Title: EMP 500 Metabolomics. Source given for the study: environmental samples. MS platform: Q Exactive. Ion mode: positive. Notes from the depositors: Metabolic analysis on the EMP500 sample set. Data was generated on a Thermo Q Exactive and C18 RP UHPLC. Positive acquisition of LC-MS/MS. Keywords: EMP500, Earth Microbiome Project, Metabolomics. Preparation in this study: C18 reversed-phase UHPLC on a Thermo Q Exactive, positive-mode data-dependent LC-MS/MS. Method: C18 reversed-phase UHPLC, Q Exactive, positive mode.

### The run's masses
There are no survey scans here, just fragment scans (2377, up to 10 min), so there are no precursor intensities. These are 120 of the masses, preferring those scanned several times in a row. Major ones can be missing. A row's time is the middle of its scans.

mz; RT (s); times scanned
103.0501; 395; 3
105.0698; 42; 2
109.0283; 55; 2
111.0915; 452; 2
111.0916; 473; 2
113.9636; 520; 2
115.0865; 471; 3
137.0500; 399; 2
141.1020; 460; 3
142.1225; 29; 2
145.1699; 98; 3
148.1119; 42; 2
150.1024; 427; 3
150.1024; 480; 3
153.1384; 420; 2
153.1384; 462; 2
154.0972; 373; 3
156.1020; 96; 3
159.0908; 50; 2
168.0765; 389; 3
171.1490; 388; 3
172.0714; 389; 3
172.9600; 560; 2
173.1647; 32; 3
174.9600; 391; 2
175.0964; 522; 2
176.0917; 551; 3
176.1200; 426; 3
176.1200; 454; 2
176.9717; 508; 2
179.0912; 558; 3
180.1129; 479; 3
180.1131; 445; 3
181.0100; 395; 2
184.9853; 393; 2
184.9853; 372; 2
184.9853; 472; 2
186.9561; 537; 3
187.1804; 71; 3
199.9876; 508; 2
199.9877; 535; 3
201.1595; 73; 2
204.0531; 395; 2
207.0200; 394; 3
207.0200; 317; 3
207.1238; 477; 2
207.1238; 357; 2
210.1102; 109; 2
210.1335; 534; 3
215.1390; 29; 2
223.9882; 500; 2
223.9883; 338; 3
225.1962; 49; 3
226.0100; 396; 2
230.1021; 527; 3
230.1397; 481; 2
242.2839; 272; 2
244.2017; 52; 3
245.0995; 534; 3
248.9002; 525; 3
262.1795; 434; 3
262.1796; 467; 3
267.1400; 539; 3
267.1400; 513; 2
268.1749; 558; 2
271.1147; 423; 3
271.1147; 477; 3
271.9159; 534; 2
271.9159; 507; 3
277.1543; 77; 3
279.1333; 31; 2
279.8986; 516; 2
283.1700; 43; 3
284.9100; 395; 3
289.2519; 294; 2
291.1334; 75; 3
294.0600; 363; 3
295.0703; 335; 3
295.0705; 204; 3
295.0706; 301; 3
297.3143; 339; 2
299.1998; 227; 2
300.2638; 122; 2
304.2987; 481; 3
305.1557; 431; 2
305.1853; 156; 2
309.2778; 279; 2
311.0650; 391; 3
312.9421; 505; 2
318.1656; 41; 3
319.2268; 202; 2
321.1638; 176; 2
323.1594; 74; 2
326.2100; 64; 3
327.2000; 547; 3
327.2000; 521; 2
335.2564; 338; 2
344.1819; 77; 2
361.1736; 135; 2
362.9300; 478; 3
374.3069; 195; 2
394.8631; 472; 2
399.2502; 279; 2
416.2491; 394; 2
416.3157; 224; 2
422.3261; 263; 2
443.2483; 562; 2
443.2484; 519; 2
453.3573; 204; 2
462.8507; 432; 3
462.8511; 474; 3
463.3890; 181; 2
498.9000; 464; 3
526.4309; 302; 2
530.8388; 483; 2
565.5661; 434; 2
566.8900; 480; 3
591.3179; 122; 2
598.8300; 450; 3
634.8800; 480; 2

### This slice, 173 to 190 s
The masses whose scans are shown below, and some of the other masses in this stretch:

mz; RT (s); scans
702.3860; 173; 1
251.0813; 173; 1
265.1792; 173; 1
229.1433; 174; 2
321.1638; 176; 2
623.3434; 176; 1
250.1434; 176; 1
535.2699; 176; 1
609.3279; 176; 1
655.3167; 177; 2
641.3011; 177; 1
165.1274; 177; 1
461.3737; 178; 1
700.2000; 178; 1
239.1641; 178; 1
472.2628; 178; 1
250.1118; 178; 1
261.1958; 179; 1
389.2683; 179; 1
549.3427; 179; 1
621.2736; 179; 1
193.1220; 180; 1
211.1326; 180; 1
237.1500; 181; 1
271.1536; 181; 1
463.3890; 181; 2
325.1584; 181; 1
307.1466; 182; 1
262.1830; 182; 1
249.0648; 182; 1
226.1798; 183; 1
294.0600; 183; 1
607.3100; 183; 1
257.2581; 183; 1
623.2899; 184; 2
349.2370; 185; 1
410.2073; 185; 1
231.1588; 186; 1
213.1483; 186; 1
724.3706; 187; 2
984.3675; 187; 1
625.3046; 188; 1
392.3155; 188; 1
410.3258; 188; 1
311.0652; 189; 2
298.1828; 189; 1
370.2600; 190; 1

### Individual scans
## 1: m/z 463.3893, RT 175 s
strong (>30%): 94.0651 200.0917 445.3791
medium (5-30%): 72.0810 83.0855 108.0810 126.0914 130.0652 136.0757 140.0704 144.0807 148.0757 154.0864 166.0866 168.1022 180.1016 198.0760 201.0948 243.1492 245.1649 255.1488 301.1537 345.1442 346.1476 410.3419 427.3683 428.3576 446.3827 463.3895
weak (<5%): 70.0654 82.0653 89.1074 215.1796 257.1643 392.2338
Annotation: Ion formula probably C28H51N2O3+. Confidence 0.80.
Peak formulas, by exact mass:
- m/z 70.0654 C4H8N+
- m/z 72.0810 C4H10N+
- m/z 82.0653 C5H8N+
- m/z 83.0855 C6H11+
- m/z 89.1074 C4H13N2+
- m/z 94.0651 C6H8N+
- m/z 108.0810 C7H10N+
- m/z 126.0914 C7H12NO+
- m/z 130.0652 C9H8N+
- m/z 136.0757 C8H10NO+
- m/z 140.0704 C7H10NO2+
- m/z 144.0807 C10H10N+
- m/z 148.0757 C9H10NO+
- m/z 154.0864 C8H12NO2+
- m/z 166.0866 C9H12NO2+
- m/z 168.1022 C9H14NO2+
- m/z 180.1016 C10H14NO2+
- m/z 215.1796 C16H23+
- m/z 243.1492 C15H19N2O+
- m/z 245.1649 C15H21N2O+
- m/z 410.3419 C28H44NO+ loss of 2 H2O + NH3
- m/z 427.3683 C28H47N2O+ loss of 2 H2O
- m/z 445.3791 C28H49N2O2+ loss of H2O
- m/z 463.3895 precursor
Ranked candidates for C28H50N2O3 [M+H]+:
- xestospongin B, OC12CCCCCCC3CCN4CCCC(CCCCCCC5CCN(CCC1)C2O5)C4O3 (21%)
- CC(CCC(=O)NCCN(C)C)C1CCC2C3CCC4CC(O)CCC4(C)C3CC(O)C12C (3%)
- other (76%)

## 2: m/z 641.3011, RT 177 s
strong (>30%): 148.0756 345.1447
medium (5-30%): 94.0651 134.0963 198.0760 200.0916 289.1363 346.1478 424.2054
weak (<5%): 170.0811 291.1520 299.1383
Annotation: Low-mass fragments fit 134.0963 C9H12N+, 94.0651 C6H8N+.

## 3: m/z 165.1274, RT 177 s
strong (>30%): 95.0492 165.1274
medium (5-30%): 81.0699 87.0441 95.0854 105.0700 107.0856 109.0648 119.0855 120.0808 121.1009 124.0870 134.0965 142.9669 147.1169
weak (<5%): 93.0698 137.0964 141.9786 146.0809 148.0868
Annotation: Formula candidates: C11H17O+, score 0.89. Under C11H17O+: assigned product ions: 147.1169 C11H15+, 137.0964 C9H13O+, 121.1009 C9H13+, 119.0855 C9H11+, 109.0648 C7H9O+, 107.0856 C8H11+, 105.0700 C8H9+, 95.0854 C7H11+, 95.0492 C6H7O+, 93.0698 C7H9+, 81.0699 C6H9+. Losses from the precursor: H2O to 147.1169, C4H8 to 109.0648.

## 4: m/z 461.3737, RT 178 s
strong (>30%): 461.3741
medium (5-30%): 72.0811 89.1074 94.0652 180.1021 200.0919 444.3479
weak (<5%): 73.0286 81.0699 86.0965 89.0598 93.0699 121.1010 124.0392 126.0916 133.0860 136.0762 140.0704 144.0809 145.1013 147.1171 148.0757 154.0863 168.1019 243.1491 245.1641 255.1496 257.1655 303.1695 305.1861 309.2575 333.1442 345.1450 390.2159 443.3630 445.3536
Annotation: C28H49N2O3+; most likely C28H48N2O3 as [M+H]+. No structure assigned. Confidence 0.93.
Peak formulas, by exact mass:
- m/z 72.0811 C4H10N+
- m/z 73.0286 C3H5O2+
- m/z 81.0699 C6H9+
- m/z 86.0965 C5H12N+
- m/z 89.1074 C4H13N2+
- m/z 93.0699 C7H9+
- m/z 94.0652 C6H8N+
- m/z 121.1010 C9H13+
- m/z 124.0392 C6H6NO2+
- m/z 126.0916 C7H12NO+
- m/z 136.0762 C8H10NO+
- m/z 140.0704 C7H10NO2+
- m/z 144.0809 C10H10N+
- m/z 145.1013 C11H13+
- m/z 147.1171 C11H15+
- m/z 148.0757 C9H10NO+
- m/z 154.0863 C8H12NO2+
- m/z 168.1019 C9H14NO2+
- m/z 180.1021 C10H14NO2+
- m/z 243.1491 C15H19N2O+
- m/z 245.1641 C15H21N2O+
- m/z 305.1861 C17H25N2O3+
- m/z 443.3630 C28H47N2O2+ loss of H2O
- m/z 444.3479 C28H46NO3+ loss of NH3
- m/z 461.3741 precursor
Ranked candidates for C28H48N2O3 [M+H]+:
- CC(CCC(=O)NCCCCN)C1CCC2C3CCC4CC(O)CCC4(C)C3CC(=O)C12C (in silico) (13%)
- CC(=CCC(=O)NCCCCN)C1CCC2C3C(O)CC4CC(O)CCC4(C)C3CCC12C (in silico) (3%)
- other (84%)

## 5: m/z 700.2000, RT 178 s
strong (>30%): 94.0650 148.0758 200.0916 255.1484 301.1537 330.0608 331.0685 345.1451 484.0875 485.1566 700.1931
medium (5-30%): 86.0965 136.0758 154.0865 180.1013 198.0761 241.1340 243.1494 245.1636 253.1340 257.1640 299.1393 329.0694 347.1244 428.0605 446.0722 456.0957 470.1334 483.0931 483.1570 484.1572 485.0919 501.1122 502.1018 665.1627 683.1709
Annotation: Losses from the precursor: H2O + NH3 to 665.1627. Low-mass fragments fit 154.0865 C8H12NO2+, 136.0758 C8H10NO+, 94.0650 C6H8N+, 86.0965 C5H12N+. Commonly read as 136.0758 (tyrosine immonium), though other structures fit.

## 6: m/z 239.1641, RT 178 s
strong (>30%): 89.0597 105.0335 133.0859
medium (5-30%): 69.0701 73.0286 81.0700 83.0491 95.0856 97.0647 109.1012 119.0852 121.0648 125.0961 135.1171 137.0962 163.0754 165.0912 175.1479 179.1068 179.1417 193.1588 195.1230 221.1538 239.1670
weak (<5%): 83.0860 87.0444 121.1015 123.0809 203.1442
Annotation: The ion is C14H23O3+. Confidence 0.99.
Peak formulas, by exact mass:
- m/z 69.0701 C5H9+
- m/z 73.0286 C3H5O2+
- m/z 81.0700 C6H9+
- m/z 83.0491 C5H7O+
- m/z 83.0860 C6H11+
- m/z 87.0444 C4H7O2+
- m/z 95.0856 C7H11+
- m/z 97.0647 C6H9O+
- m/z 105.0335 C7H5O+
- m/z 109.1012 C8H13+
- m/z 119.0852 C9H11+
- m/z 121.0648 C8H9O+
- m/z 121.1015 C9H13+
- m/z 123.0809 C8H11O+
- m/z 125.0961 C8H13O+
- m/z 135.1171 C10H15+
- m/z 137.0962 C9H13O+
- m/z 165.0912 C10H13O2+ loss of C4H10O
- m/z 175.1479 C13H19+ loss of CH2O2 + H2O
- m/z 179.1068 C11H15O2+ loss of C3H8O
- m/z 193.1588 C13H21O+ loss of CH2O2
- m/z 221.1538 C14H21O2+ loss of H2O
- m/z 239.1670 precursor

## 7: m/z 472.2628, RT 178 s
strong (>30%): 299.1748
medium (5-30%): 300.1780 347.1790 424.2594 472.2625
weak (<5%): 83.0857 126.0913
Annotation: Formula candidates: C26H38N3O3S+, score 0.22. Losses from the precursor: CH4S to 424.2594.

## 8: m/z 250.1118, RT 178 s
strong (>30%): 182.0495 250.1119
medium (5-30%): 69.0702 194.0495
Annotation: [M+H]+ of C11H15N5S; best candidate, uncertain: N-(3-methylbut-2-enyl)-2-methylsulfanyl-7H-purin-6-amine, CSc1nc(NCC=C(C)C)c2[nH]cnc2n1. Confidence 0.62.
Peak formulas, by exact mass:
- m/z 69.0702 C5H9+
- m/z 182.0495 C6H8N5S+ loss of C5H8
- m/z 194.0495 C7H8N5S+ loss of C4H8
- m/z 250.1119 precursor
Ranked candidates for C11H15N5S [M+H]+:
- N-(3-methylbut-2-enyl)-2-methylsulfanyl-7H-purin-6-amine, CSc1nc(NCC=C(C)C)c2[nH]cnc2n1 (62%)
- other (38%)

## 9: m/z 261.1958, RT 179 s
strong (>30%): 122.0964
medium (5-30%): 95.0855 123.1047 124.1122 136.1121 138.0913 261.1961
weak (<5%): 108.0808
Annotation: The ion is C16H25N2O+. Confidence 0.98.
Peak formulas, by exact mass:
- m/z 95.0855 C7H11+
- m/z 108.0808 C7H10N+
- m/z 122.0964 C8H12N+
- m/z 124.1122 C8H14N+
- m/z 136.1121 C9H14N+
- m/z 138.0913 C8H12NO+
- m/z 261.1961 precursor

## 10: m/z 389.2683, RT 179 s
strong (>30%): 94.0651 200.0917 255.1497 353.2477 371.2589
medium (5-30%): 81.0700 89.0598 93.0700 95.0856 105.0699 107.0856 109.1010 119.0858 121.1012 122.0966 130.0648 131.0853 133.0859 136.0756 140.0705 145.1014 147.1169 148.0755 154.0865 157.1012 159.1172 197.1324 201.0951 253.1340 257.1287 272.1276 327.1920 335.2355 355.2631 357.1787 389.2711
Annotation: Ion formula probably C24H37O4+.

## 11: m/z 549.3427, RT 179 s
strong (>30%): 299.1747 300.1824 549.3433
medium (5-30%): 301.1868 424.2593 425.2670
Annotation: Ion formula probably C32H45N4O4+. Another ion of the same compound would help confirm this. Confidence 0.64.
Peak formulas, by exact mass:
- m/z 299.1747 C18H23N2O2+
- m/z 300.1824 C18H24N2O2+•
- m/z 424.2593 C25H34N3O3+
- m/z 549.3433 precursor

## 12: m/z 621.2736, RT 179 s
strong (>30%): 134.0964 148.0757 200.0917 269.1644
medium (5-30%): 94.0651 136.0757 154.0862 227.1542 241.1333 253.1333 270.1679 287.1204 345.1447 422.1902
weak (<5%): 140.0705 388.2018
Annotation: Low-mass fragments fit 154.0862 C8H12NO2+, 136.0757 C8H10NO+, 134.0964 C9H12N+, 94.0651 C6H8N+.

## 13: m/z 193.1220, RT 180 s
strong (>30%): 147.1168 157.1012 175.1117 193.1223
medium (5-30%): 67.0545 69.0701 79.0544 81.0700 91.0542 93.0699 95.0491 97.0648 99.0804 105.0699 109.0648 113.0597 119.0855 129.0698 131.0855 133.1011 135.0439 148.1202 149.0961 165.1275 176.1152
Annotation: The ion is C12H17O2+. Confidence 1.00.
Peak formulas, by exact mass:
- m/z 67.0545 C5H7+
- m/z 69.0701 C5H9+
- m/z 79.0544 C6H7+
- m/z 81.0700 C6H9+
- m/z 91.0542 C7H7+
- m/z 93.0699 C7H9+
- m/z 95.0491 C6H7O+ loss of C6H10O
- m/z 97.0648 C6H9O+ loss of C6H8O
- m/z 99.0804 C6H11O+ loss of C6H6O
- m/z 105.0699 C8H9+ loss of C4H8O2
- m/z 109.0648 C7H9O+ loss of C5H8O
- m/z 113.0597 C6H9O2+ loss of C6H8
- m/z 119.0855 C9H11+ loss of C3H6O2
- m/z 129.0698 C10H9+
- m/z 131.0855 C10H11+ loss of C2H6O2
- m/z 133.1011 C10H13+ loss of C2H4O2
- m/z 135.0439 C8H7O2+ loss of C4H10
- m/z 147.1168 C11H15+ loss of CH2O2
- m/z 149.0961 C10H13O+ loss of C2H4O
- m/z 157.1012 C12H13+ loss of 2 H2O
- m/z 165.1275 C11H17O+ loss of CO
- m/z 175.1117 C12H15O+ loss of H2O
- m/z 193.1223 precursor

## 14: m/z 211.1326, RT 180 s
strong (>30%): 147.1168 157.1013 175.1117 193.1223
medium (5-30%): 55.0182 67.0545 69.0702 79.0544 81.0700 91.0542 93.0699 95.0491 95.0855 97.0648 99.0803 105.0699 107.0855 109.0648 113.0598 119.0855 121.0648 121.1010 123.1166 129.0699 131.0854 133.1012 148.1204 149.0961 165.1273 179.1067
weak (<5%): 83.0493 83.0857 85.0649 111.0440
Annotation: The ion is C12H19O3+. Confidence 1.00.
Peak formulas, by exact mass:
- m/z 55.0182 C3H3O+
- m/z 67.0545 C5H7+
- m/z 69.0702 C5H9+
- m/z 79.0544 C6H7+
- m/z 81.0700 C6H9+
- m/z 83.0493 C5H7O+
- m/z 83.0857 C6H11+
- m/z 85.0649 C5H9O+
- m/z 91.0542 C7H7+
- m/z 93.0699 C7H9+
- m/z 95.0491 C6H7O+
- m/z 95.0855 C7H11+
- m/z 97.0648 C6H9O+
- m/z 99.0803 C6H11O+
- m/z 105.0699 C8H9+
- m/z 107.0855 C8H11+
- m/z 109.0648 C7H9O+
- m/z 111.0440 C6H7O2+
- m/z 113.0598 C6H9O2+ loss of C6H10O
- m/z 119.0855 C9H11+ loss of C3H8O3
- m/z 121.0648 C8H9O+ loss of C4H10O2
- m/z 121.1010 C9H13+ loss of C3H6O3
- m/z 123.1166 C9H15+ loss of C3H4O3
- m/z 129.0699 C10H9+
- m/z 131.0854 C10H11+
- m/z 133.1012 C10H13+ loss of C2H6O3
- m/z 147.1168 C11H15+ loss of CH2O2 + H2O
- m/z 149.0961 C10H13O+ loss of C2H6O2
- m/z 157.1013 C12H13+ loss of 3 H2O
- m/z 165.1273 C11H17O+ loss of CH2O2
- m/z 175.1117 C12H15O+ loss of 2 H2O
- m/z 179.1067 C11H15O2+ loss of CH4O
- m/z 193.1223 C12H17O2+ loss of H2O

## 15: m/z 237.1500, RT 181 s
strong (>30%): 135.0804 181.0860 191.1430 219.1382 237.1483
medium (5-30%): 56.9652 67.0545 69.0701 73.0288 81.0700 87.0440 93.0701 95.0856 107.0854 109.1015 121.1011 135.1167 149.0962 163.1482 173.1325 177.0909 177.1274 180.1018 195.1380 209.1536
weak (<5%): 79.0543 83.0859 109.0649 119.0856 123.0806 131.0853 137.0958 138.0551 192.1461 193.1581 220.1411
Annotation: The ion is C14H21O3+. Confidence 1.00.
Peak formulas, by exact mass:
- m/z 67.0545 C5H7+
- m/z 69.0701 C5H9+
- m/z 73.0288 C3H5O2+
- m/z 79.0543 C6H7+
- m/z 81.0700 C6H9+
- m/z 83.0859 C6H11+
- m/z 87.0440 C4H7O2+
- m/z 93.0701 C7H9+
- m/z 95.0856 C7H11+
- m/z 107.0854 C8H11+
- m/z 109.0649 C7H9O+
- m/z 109.1015 C8H13+
- m/z 119.0856 C9H11+
- m/z 121.1011 C9H13+
- m/z 123.0806 C8H11O+
- m/z 131.0853 C10H11+
- m/z 135.0804 C9H11O+
- m/z 135.1167 C10H15+
- m/z 137.0958 C9H13O+
- m/z 149.0962 C10H13O+ loss of C4H8O2
- m/z 163.1482 C12H19+ loss of C2H2O3
- m/z 173.1325 C13H17+ loss of CH2O2 + H2O
- m/z 177.0909 C11H13O2+ loss of C3H8O
- m/z 177.1274 C12H17O+ loss of C2H4O2
- m/z 181.0860 C10H13O3+ loss of C4H8
- m/z 191.1430 C13H19O+ loss of CH2O2
- m/z 193.1581 C13H21O+ loss of CO2
- m/z 195.1380 C12H19O2+ loss of C2H2O
- m/z 209.1536 C13H21O2+ loss of CO
- m/z 219.1382 C14H19O2+ loss of H2O
- m/z 237.1483 precursor

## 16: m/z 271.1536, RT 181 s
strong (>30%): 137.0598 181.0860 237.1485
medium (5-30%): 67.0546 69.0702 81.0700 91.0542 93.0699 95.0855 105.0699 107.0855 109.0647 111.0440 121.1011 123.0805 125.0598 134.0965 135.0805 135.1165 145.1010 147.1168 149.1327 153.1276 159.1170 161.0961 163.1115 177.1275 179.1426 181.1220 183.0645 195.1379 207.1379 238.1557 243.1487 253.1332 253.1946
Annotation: Ion formula probably C14H23O5+. Confidence 0.79.
Peak formulas, by exact mass:
- m/z 67.0546 C5H7+
- m/z 69.0702 C5H9+
- m/z 81.0700 C6H9+
- m/z 91.0542 C7H7+
- m/z 93.0699 C7H9+
- m/z 95.0855 C7H11+
- m/z 105.0699 C8H9+
- m/z 107.0855 C8H11+
- m/z 109.0647 C7H9O+
- m/z 111.0440 C6H7O2+
- m/z 121.1011 C9H13+
- m/z 123.0805 C8H11O+
- m/z 125.0598 C7H9O2+
- m/z 135.0805 C9H11O+
- m/z 135.1165 C10H15+
- m/z 137.0598 C8H9O2+
- m/z 145.1010 C11H13+
- m/z 147.1168 C11H15+
- m/z 149.1327 C11H17+
- m/z 153.1276 C10H17O+
- m/z 159.1170 C12H15+
- m/z 161.0961 C11H13O+
- m/z 163.1115 C11H15O+
- m/z 177.1275 C12H17O+ loss of C2H6O4
- m/z 179.1426 C12H19O+ loss of C2H4O4
- m/z 181.0860 C10H13O3+ loss of C4H10O2
- m/z 181.1220 C11H17O2+ loss of C3H6O3
- m/z 183.0645 C9H11O4+ loss of C5H12O
- m/z 195.1379 C12H19O2+ loss of C2H4O3
- m/z 207.1379 C13H19O2+ loss of CH2O2 + H2O

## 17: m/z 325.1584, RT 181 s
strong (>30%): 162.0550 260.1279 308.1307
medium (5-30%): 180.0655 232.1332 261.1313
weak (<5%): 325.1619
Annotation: Formula candidates: C16H25N2O3S+, score 0.89. Top candidate: [M+H]+ of C16H24N2O3S. Under C16H25N2O3S+: assigned product ions: 308.1307 C16H22NO3S+, 260.1279 C15H18NO3+, 232.1332 C14H18NO2+, 180.0655 C9H10NO3+, 162.0550 C9H8NO2+.

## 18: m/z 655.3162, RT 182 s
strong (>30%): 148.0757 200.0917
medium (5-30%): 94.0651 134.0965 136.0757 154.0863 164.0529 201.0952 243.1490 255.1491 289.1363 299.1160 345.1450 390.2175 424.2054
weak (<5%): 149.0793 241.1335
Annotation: Low-mass fragments fit 154.0863 C8H12NO2+, 136.0757 C8H10NO+, 134.0965 C9H12N+, 94.0651 C6H8N+.

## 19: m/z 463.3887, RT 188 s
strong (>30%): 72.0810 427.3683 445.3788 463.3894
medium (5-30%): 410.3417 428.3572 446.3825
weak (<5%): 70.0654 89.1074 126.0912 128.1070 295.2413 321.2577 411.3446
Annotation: C28H51N2O3+; most likely C28H50N2O3 as [M+H]+. No structure assigned. Confidence 0.96. Likely class: Steroids and steroid derivatives.
Peak formulas, by exact mass:
- m/z 70.0654 C4H8N+
- m/z 72.0810 C4H10N+
- m/z 89.1074 C4H13N2+
- m/z 126.0912 C7H12NO+
- m/z 128.1070 C7H14NO+
- m/z 410.3417 C28H44NO+ loss of 2 H2O + NH3
- m/z 427.3683 C28H47N2O+ loss of 2 H2O
- m/z 445.3788 C28H49N2O2+ loss of H2O
- m/z 463.3894 precursor

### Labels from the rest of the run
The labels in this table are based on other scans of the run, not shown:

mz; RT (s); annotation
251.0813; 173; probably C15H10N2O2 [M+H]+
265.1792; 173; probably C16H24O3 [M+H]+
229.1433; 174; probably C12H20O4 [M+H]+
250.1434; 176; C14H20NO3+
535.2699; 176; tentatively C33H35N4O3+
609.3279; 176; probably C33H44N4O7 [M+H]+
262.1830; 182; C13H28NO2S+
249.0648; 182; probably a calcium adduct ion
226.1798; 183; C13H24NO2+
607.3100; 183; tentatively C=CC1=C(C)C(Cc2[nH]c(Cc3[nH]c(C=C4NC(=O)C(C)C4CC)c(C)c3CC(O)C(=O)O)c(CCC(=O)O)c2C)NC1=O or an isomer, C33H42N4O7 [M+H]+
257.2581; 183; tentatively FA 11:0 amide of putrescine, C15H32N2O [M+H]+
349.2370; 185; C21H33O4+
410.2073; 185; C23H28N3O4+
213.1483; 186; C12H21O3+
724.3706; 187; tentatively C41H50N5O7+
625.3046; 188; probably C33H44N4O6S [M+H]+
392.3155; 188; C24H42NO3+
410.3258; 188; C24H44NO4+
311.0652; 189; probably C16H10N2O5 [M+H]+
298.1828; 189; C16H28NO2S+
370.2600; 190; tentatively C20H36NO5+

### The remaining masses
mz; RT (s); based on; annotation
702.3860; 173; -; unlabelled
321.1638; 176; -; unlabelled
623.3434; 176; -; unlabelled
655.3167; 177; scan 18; unlabelled
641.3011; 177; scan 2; unlabelled
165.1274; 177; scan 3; unlabelled
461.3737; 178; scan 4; probably C28H48N2O3 [M+H]+
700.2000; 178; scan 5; unlabelled
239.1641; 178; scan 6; C14H23O3+
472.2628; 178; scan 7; unlabelled
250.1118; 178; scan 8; tentatively N-(3-methylbut-2-enyl)-2-methylsulfanyl-7H-purin-6-amine, C11H15N5S [M+H]+
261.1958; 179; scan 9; C16H25N2O+
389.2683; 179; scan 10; tentatively C24H37O4+
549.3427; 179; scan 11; tentatively C32H45N4O4+
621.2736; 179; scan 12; unlabelled
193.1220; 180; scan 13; C12H17O2+
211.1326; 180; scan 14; C12H19O3+
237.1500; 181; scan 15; C14H21O3+
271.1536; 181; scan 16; tentatively C14H23O5+
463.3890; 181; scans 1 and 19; probably C28H50N2O3 [M+H]+
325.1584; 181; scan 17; unlabelled
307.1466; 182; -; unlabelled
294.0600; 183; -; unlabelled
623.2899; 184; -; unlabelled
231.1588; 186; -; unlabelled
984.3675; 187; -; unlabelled